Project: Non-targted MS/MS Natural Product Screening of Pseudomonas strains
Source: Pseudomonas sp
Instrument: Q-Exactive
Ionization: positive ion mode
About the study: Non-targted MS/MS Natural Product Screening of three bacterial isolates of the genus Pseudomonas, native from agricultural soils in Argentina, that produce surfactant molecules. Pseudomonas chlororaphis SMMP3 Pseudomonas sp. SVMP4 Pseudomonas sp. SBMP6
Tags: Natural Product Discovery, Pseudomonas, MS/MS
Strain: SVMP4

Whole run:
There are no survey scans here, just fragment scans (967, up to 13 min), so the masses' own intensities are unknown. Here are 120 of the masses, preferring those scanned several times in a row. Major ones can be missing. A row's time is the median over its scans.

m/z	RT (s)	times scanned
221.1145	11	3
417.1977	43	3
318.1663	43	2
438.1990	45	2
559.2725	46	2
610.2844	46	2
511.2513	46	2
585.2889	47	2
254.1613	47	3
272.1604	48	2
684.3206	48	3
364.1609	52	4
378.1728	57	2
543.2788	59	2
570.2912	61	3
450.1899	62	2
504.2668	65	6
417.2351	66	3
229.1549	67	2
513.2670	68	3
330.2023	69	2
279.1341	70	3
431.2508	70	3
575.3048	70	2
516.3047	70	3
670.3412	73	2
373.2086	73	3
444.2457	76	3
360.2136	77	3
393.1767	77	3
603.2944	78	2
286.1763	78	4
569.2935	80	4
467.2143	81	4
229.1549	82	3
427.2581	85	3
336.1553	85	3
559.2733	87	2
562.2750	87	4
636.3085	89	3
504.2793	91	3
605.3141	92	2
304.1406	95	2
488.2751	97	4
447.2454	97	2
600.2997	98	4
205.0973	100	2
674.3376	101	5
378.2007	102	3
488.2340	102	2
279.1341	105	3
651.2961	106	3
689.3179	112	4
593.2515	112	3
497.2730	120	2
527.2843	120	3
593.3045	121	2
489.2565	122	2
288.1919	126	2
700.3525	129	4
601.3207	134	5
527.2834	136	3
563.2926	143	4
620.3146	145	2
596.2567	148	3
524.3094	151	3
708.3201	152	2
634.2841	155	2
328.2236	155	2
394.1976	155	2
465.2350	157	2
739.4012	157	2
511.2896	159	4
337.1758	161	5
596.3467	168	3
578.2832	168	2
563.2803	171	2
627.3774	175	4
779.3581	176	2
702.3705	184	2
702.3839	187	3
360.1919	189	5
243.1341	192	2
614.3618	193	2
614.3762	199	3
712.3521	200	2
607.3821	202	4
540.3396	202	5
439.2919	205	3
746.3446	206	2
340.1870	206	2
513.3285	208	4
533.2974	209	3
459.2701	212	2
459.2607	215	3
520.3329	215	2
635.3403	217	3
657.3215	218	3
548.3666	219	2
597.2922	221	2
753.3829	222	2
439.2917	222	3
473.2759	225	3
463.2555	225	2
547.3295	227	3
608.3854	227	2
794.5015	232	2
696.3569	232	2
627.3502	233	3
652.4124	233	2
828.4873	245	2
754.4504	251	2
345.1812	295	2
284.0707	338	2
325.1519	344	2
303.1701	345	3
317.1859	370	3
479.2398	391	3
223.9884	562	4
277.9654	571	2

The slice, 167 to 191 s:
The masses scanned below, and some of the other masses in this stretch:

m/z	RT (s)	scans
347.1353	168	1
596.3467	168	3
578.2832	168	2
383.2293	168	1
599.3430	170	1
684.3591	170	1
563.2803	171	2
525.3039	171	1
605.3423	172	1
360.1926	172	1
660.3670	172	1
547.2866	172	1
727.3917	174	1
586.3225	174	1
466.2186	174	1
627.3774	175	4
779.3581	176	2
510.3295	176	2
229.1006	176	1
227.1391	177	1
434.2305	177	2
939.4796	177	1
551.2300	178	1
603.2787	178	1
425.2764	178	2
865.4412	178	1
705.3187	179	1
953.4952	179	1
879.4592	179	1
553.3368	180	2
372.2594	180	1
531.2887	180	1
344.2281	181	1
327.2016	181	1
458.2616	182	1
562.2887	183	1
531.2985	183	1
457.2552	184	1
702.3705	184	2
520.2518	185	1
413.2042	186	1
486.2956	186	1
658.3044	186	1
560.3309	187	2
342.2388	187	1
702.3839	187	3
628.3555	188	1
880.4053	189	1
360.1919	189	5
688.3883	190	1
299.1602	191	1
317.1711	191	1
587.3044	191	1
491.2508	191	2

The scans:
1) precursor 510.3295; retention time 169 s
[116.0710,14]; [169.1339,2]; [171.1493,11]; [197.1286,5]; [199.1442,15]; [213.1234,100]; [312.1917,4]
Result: Likely CC(C)C(N)C(=O)NC(C(=O)NC(C(=O)N1CCCC1C(=O)N1CCCC1C(=O)O)C(C)C)C(C)C or a close isomer (C25H43N5O6, [M+H]+). Class: Polypeptides.
Fragment ions: 213.1234 = C10H17N2O3+; 199.1442 = C10H19N2O2+; 197.1286 = C10H17N2O2+; 171.1493 = C9H19N2O+; 116.0710 = C5H10NO2+

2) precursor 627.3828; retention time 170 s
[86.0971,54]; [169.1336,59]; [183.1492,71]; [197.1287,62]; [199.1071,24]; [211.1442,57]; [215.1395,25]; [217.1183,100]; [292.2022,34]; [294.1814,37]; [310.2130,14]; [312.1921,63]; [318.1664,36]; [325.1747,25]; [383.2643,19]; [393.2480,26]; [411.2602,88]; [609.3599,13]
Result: Small ions: 169.1336 C9H17N2O+. No formula scored well. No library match.

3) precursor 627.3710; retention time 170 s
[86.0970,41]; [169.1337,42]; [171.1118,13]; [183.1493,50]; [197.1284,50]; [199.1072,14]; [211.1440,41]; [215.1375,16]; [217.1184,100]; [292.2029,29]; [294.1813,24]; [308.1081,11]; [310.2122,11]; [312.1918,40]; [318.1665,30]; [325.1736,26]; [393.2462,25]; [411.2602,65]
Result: Tentatively CCC(C)C(NC(=O)C1CCCN1C(=O)C(N)C(C)C)C(=O)NC(C(=O)N1CCCC1C(=O)NC(C(=O)O)C(C)O)C(C)O or a related isomer (C29H50N6O9, [M+H]+).
Candidates for C29H50N6O9 [M+H]+, with the chance of each: 0.26 CCC(C)C(NC(=O)C1CCCN1C(=O)C(N)C(C)C)C(=O)NC(C(=O)N1CCCC1C(=O)NC(C(=O)O)C(C)O)C(C)O; 0.06 CC(C)CC(NC(=O)C1CCCN1C(=O)C(N)C(C)C)C(=O)NC(C(=O)N1CCCC1C(=O)NC(C(=O)O)C(C)O)C(C)O (in silico); 0.68 not listed
Fragment ions: 393.2462 = C15H33N6O6+; 318.1665 = C13H24N3O6+; 312.1918 = C15H26N3O4+; 310.2122 = C16H28N3O3+; 294.1813 = C15H24N3O3+; 292.2029 = C16H26N3O2+; 217.1184 = C9H17N2O4+; 211.1440 = C11H19N2O2+; 199.1072 = C9H15N2O3+; 197.1284 = C10H17N2O2+; 183.1493 = C10H19N2O+; 169.1337 = C9H17N2O+; 86.0970 = C5H12N+

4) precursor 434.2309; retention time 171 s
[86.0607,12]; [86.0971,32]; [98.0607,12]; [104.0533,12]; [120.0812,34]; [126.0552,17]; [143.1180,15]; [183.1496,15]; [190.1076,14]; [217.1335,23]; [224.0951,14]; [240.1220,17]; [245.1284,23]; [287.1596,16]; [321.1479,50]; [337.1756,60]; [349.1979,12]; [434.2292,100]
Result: Small ions: 143.1180 C7H15N2O+, 126.0552 C6H8NO2+, 120.0812 C8H10N+, 98.0607 C5H8NO+. No formula scored well. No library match.

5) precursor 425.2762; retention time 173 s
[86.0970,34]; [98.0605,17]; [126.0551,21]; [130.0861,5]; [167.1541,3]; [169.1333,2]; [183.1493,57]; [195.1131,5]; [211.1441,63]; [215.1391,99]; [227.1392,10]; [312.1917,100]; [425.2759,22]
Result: Ion C21H37N4O5+, likely [M+H]+ of C21H36N4O5; structure open. Class: Polypeptides.
Candidates for C21H36N4O5 [M+H]+, with the chance of each: 0.12 CCC(C)C(N)C(=O)N1CCCC1C(=O)N1CCCC1C(=O)NC(C(=O)O)C(C)C (in silico); 0.08 CC(C)CC(N)C(=O)N1CCCC1C(=O)N1CCCC1C(=O)NC(C(=O)O)C(C)C (in silico); 0.80 not listed
Fragment ions: 425.2759 = C21H37N4O5+ (precursor); 312.1917 = C15H26N3O4+ (C6H11NO lost); 227.1392 = C11H19N2O3+ (C10H18N2O2 lost); 215.1391 = C10H19N2O3+; 211.1441 = C11H19N2O2+; 195.1131 = C10H15N2O2+; 183.1493 = C10H19N2O+; 130.0861 = C6H12NO2+; 126.0551 = C6H8NO2+; 98.0605 = C5H8NO+; 86.0970 = C5H12N+

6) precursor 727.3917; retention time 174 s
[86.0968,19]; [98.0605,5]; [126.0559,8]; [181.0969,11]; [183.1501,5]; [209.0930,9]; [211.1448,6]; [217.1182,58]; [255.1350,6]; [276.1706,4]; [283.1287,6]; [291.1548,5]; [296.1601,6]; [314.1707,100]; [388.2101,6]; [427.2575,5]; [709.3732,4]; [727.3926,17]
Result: Small ions: 98.0605 C5H8NO+, 86.0968 C5H12N+. No formula scored well. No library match.

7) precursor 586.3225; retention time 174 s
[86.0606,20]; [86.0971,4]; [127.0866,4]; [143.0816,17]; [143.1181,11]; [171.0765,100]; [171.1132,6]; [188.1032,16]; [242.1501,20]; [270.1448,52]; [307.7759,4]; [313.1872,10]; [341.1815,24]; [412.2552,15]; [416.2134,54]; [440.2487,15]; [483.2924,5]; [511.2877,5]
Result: Ion C25H44N7O9+, likely [M+H]+ of C25H43N7O9; structure open.
Fragment ions: 511.2877 = C23H39N6O7+ (C2H5NO2 lost); 483.2924 = C22H39N6O6+ (C3H5NO3 lost); 416.2134 = C17H30N5O7+ (C8H14N2O2 lost); 313.1872 = C14H25N4O4+; 270.1448 = C12H20N3O4+; 242.1501 = C11H20N3O3+; 188.1032 = C7H14N3O3+; 171.1132 = C8H15N2O2+; 171.0765 = C7H11N2O3+; 143.1181 = C7H15N2O+; 143.0816 = C6H11N2O2+; 127.0866 = C6H11N2O+; 86.0606 = C4H8NO+

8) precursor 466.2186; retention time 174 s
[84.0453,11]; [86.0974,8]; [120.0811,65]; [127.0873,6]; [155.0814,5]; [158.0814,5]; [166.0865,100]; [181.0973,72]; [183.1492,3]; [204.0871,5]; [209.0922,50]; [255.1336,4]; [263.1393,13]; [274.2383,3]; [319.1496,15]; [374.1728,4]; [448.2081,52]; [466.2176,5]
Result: Best ion formula, uncertain: C22H32N3O8+.
Fragment ions: 466.2176 = C22H32N3O8+ (precursor); 448.2081 = C22H30N3O7+ (H2O lost); 319.1496 = C13H23N2O7+ (C9H9NO lost); 263.1393 = C14H19N2O3+; 209.0922 = C10H13N2O3+; 204.0871 = C8H14NO5+; 181.0973 = C9H13N2O2+; 166.0865 = C9H12NO2+; 158.0814 = C7H12NO3+; 155.0814 = C7H11N2O2+; 127.0873 = C6H11N2O+; 120.0811 = C8H10N+; 86.0974 = C5H12N+; 84.0453 = C4H6NO+

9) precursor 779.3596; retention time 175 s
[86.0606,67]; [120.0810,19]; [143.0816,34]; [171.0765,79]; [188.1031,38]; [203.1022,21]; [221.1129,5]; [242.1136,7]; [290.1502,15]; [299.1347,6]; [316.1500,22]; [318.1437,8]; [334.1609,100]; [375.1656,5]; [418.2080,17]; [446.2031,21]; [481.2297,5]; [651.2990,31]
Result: Small ions: 171.0765 C7H11N2O3+, 143.0816 C6H11N2O2+, 120.0810 C8H10N+, 86.0606 C4H8NO+. No formula scored well. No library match.

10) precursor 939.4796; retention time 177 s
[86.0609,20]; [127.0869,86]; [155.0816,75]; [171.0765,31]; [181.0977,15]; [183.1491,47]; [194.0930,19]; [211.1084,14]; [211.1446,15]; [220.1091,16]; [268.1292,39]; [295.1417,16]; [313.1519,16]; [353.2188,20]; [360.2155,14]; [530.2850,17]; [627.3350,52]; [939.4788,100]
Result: Small ions: 171.0765 C7H11N2O3+, 155.0816 C7H11N2O2+, 127.0869 C6H11N2O+. No formula scored well. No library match.

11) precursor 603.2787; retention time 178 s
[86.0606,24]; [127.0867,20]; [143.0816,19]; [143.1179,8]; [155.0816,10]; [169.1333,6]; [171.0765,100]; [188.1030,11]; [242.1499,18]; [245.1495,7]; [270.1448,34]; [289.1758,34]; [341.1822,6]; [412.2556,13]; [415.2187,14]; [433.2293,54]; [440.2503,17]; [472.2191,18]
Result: Small ions: 171.0765 C7H11N2O3+, 169.1333 C9H17N2O+, 155.0816 C7H11N2O2+, 143.1179 C7H15N2O+, 143.0816 C6H11N2O2+, 127.0867 C6H11N2O+, 86.0606 C4H8NO+. No formula scored well. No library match.

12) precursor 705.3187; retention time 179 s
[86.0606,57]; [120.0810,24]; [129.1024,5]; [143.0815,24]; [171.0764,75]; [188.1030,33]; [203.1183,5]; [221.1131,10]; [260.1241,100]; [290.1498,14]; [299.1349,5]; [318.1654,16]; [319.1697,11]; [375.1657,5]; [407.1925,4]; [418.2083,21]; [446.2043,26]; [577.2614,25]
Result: Ion C31H45N8O11+, likely [M+H]+ of C31H44N8O11; structure open.
Fragment ions: 577.2614 = C26H37N6O9+ (C5H8N2O2 lost); 446.2043 = C21H28N5O6+; 290.1498 = C15H20N3O3+; 260.1241 = C10H18N3O5+; 221.1131 = C8H17N2O5+; 203.1183 = C12H15N2O+; 188.1030 = C7H14N3O3+; 171.0764 = C7H11N2O3+; 143.0815 = C6H11N2O2+; 129.1024 = C6H13N2O+; 120.0810 = C8H10N+; 86.0606 = C4H8NO+

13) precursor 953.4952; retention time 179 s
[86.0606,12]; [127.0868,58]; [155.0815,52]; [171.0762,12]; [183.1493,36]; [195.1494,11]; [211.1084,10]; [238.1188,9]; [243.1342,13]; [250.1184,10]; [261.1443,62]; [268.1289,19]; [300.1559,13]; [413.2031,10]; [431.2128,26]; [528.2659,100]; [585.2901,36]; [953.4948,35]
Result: Small ions: 171.0762 C7H11N2O3+, 155.0815 C7H11N2O2+, 127.0868 C6H11N2O+, 86.0606 C4H8NO+. No formula scored well. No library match.

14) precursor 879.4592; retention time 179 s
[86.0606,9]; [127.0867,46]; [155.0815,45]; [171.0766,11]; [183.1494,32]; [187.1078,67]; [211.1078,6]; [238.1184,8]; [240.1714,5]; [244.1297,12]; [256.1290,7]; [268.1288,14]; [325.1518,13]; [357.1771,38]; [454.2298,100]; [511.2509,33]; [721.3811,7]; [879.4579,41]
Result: Best ion formula, uncertain: C39H63N10O13+.
Fragment ions: 879.4579 = C39H63N10O13+ (precursor); 268.1288 = C12H18N3O4+; 256.1290 = C11H18N3O4+; 244.1297 = C10H18N3O4+; 240.1714 = C12H22N3O2+; 238.1184 = C11H16N3O3+; 211.1078 = C10H15N2O3+; 187.1078 = C8H15N2O3+; 183.1494 = C10H19N2O+; 171.0766 = C7H11N2O3+; 155.0815 = C7H11N2O2+; 127.0867 = C6H11N2O+; 86.0606 = C4H8NO+

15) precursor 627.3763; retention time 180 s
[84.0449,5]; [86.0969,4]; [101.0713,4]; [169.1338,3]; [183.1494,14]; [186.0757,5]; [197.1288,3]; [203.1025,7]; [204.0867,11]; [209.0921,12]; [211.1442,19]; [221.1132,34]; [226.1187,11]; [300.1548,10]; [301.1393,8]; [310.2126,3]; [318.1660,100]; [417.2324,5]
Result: Candidate ion formulas, none certain: C34H51N4O7+ 0.08. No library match.

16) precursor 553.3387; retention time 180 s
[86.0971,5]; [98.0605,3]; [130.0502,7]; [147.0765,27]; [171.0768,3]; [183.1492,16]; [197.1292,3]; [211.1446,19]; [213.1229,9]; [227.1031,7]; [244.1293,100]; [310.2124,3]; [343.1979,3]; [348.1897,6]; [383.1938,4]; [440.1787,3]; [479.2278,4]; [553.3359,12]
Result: Small ions: 147.0765 C5H11N2O3+, 130.0502 C5H8NO3+. No formula scored well. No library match.

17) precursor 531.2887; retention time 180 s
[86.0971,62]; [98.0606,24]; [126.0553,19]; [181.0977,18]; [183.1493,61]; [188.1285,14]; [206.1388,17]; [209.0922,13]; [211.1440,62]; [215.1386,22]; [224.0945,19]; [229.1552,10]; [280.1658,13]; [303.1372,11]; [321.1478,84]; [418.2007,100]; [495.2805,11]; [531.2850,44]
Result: Small ions: 126.0553 C6H8NO2+, 98.0606 C5H8NO+. No formula scored well. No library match.

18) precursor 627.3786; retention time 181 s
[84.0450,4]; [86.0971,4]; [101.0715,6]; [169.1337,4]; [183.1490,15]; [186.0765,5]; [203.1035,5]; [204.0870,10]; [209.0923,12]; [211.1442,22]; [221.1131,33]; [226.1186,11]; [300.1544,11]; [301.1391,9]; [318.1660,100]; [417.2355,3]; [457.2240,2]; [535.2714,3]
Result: Small ions: 101.0715 C4H9N2O+. Candidate ion formulas, none certain: C31H55N4O7S+ 0.18. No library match.

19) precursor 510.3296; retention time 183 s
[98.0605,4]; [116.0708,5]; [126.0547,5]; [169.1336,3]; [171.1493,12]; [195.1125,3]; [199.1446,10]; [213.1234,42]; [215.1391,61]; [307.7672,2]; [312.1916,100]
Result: Best ion formula, uncertain: C25H44N5O6+. A better scan would help confirm this.
Candidates for C25H43N5O6 [M+H]+, with the chance of each: 0.31 CC(C)C(N)C(=O)NC(C(=O)NC(C(=O)N1CCCC1C(=O)N1CCCC1C(=O)O)C(C)C)C(C)C; 0.69 not listed
Fragment ions: 312.1916 = C15H26N3O4+ (C10H18N2O2 lost); 215.1391 = C10H19N2O3+; 213.1234 = C10H17N2O3+; 199.1446 = C10H19N2O2+; 171.1493 = C9H19N2O+; 126.0547 = C6H8NO2+; 116.0708 = C5H10NO2+

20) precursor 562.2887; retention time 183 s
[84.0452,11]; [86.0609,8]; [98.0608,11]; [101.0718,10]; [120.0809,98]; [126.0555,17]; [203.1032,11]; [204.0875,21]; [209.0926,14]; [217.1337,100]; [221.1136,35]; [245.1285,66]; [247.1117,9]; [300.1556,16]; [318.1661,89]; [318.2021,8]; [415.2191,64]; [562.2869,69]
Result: Small ions: 126.0555 C6H8NO2+, 120.0809 C8H10N+. No formula scored well. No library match.

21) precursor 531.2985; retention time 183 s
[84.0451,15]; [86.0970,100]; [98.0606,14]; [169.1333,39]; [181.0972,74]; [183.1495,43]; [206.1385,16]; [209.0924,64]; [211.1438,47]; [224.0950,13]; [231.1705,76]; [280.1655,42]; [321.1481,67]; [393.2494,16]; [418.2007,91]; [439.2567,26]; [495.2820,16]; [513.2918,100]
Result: Small ions: 169.1333 C9H17N2O+, 98.0606 C5H8NO+, 86.0970 C5H12N+. No formula scored well. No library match.

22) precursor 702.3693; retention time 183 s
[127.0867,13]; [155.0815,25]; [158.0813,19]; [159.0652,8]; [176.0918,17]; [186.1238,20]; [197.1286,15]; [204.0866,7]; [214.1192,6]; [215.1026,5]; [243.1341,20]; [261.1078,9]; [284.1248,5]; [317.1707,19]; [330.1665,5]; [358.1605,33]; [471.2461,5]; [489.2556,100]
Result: Small ions: 159.0652 C7H11O4+, 158.0813 C7H12NO3+, 155.0815 C7H11N2O2+, 127.0867 C6H11N2O+. No formula scored well. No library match.

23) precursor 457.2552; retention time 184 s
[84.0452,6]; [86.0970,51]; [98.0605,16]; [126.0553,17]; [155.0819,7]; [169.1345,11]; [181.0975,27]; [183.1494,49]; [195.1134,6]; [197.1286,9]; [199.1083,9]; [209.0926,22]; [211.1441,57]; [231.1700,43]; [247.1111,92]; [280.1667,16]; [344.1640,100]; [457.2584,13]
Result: Small ions: 155.0819 C7H11N2O2+, 126.0553 C6H8NO2+, 98.0605 C5H8NO+, 86.0970 C5H12N+. Candidate ion formulas, none certain: C23H41N2O3S2+ 0.13. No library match.

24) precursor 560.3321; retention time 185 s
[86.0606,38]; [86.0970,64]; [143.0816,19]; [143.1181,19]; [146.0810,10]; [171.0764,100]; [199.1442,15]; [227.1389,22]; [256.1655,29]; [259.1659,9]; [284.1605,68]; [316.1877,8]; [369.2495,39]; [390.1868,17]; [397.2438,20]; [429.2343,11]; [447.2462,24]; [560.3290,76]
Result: Small ions: 171.0764 C7H11N2O3+, 146.0810 C6H12NO3+, 143.1181 C7H15N2O+, 143.0816 C6H11N2O2+, 86.0970 C5H12N+, 86.0606 C4H8NO+. No formula scored well. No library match.

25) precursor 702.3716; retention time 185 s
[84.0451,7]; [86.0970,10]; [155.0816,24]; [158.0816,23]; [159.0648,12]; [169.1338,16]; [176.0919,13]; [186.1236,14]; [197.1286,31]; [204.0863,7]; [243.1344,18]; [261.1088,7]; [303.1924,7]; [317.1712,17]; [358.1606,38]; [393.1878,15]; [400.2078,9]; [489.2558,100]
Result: Small ions: 169.1338 C9H17N2O+, 158.0816 C7H12NO3+, 155.0816 C7H11N2O2+, 86.0970 C5H12N+. No formula scored well. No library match.

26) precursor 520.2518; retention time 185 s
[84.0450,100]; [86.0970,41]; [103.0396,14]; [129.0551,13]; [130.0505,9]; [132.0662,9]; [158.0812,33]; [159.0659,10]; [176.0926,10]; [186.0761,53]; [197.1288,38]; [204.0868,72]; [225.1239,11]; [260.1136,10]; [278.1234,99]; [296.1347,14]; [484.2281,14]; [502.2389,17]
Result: Small ions: 159.0659 C7H11O4+, 158.0812 C7H12NO3+, 130.0505 C5H8NO3+, 129.0551 C6H9O3+, 103.0396 C4H7O3+, 86.0970 C5H12N+. No formula scored well. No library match.

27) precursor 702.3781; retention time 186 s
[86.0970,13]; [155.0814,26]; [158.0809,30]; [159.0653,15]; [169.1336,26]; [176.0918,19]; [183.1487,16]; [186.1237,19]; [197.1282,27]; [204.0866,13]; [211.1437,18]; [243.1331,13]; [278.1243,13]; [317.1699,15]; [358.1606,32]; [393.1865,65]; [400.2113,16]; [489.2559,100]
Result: Small ions: 169.1336 C9H17N2O+, 159.0653 C7H11O4+, 158.0809 C7H12NO3+, 155.0814 C7H11N2O2+, 86.0970 C5H12N+. Candidate ion formulas, none certain: C38H49FN7O5+ 0.33. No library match.

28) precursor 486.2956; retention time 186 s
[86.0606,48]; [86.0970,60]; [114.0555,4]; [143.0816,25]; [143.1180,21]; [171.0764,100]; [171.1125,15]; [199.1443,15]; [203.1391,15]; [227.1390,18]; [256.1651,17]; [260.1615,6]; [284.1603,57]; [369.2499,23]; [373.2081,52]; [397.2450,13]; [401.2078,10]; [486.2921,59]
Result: Small ions: 171.1125 C8H15N2O2+, 171.0764 C7H11N2O3+, 143.1180 C7H15N2O+, 143.0816 C6H11N2O2+, 86.0970 C5H12N+, 86.0606 C4H8NO+. No formula scored well. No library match.

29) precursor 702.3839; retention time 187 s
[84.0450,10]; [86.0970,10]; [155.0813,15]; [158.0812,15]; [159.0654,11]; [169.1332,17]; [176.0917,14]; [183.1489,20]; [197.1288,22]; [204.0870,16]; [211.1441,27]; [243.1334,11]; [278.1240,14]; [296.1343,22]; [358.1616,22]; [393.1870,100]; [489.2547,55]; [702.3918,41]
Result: Small ions: 159.0654 C7H11O4+, 158.0812 C7H12NO3+, 155.0813 C7H11N2O2+, 86.0970 C5H12N+. Candidate ion formulas, none certain: C37H51F3N5O5+ 0.31. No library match.

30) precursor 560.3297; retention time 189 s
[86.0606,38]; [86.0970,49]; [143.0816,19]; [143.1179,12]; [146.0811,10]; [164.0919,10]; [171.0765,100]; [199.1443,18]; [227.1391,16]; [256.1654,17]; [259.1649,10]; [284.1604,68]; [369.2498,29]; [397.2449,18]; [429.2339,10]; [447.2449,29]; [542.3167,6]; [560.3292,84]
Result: Small ions: 171.0765 C7H11N2O3+, 164.0919 C6H14NO4+, 146.0811 C6H12NO3+, 143.1179 C7H15N2O+, 143.0816 C6H11N2O2+, 86.0970 C5H12N+, 86.0606 C4H8NO+. Candidate ion formulas, none certain: C25H46N5O9+ 0.38. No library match.

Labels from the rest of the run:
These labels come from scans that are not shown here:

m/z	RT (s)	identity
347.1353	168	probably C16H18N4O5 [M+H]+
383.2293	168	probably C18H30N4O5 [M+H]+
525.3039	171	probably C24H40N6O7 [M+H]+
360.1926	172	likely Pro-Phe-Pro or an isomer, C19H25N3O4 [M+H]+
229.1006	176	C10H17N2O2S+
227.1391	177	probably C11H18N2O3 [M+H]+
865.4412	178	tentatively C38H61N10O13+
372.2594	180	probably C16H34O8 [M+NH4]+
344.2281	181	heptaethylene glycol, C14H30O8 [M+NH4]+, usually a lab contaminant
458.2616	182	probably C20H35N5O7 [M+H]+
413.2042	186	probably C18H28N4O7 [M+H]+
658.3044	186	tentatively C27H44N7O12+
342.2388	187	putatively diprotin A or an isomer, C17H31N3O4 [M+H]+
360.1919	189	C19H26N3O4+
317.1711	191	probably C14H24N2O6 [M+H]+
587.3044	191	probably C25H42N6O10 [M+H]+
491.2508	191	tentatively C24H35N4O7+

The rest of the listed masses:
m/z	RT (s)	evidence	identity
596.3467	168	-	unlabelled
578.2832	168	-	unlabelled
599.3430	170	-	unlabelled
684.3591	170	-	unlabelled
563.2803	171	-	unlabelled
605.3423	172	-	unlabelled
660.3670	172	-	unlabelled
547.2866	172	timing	probably [M+Na]+ of the molecule that gives 525.3039 (C24H40N6O7)
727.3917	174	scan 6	unlabelled
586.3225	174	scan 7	probably C25H43N7O9 [M+H]+
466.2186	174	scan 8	tentatively C22H32N3O8+
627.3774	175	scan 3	tentatively CCC(C)C(NC(=O)C1CCCN1C(=O)C(N)C(C)C)C(=O)NC(C(=O)N1CCCC1C(=O)NC(C(=O)O)C(C)O)C(C)O or an isomer, C29H50N6O9 [M+H]+
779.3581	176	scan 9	unlabelled
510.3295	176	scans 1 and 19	likely CC(C)C(N)C(=O)NC(C(=O)NC(C(=O)N1CCCC1C(=O)N1CCCC1C(=O)O)C(C)C)C(C)C or an isomer, C25H43N5O6 [M+H]+
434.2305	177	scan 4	unlabelled
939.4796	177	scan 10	unlabelled
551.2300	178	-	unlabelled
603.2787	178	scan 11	unlabelled
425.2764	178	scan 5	probably C21H36N4O5 [M+H]+
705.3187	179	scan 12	probably C31H44N8O11 [M+H]+
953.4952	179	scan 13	unlabelled
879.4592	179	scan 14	tentatively C39H63N10O13+
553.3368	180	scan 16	unlabelled
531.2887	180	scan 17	unlabelled
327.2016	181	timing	probably [M+H]+ of the molecule that gives 344.2281 (heptaethylene glycol), usually a lab contaminant
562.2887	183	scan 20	unlabelled
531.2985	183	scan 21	unlabelled
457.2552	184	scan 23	unlabelled
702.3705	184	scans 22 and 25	unlabelled
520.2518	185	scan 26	unlabelled
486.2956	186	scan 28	unlabelled
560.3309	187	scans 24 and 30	unlabelled
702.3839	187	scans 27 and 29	unlabelled
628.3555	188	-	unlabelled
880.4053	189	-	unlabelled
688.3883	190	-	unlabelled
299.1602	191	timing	probably [M+H-H2O]+ of the molecule that gives 317.1711 (C14H24N2O6)

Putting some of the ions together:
- At 171 s, 2 masses probably come from one molecule, C24H40N6O7: 525.3039 [M+H]+ and 547.2866 [M+Na]+.
- At 181 s, 2 masses probably come from one molecule, heptaethylene glycol (C14H30O8), usually a lab contaminant: 344.2281 [M+NH4]+ and 327.2016 [M+H]+.
- At 191 s, 2 masses probably come from one molecule, C14H24N2O6: 317.1711 [M+H]+ and 299.1602 [M+H-H2O]+.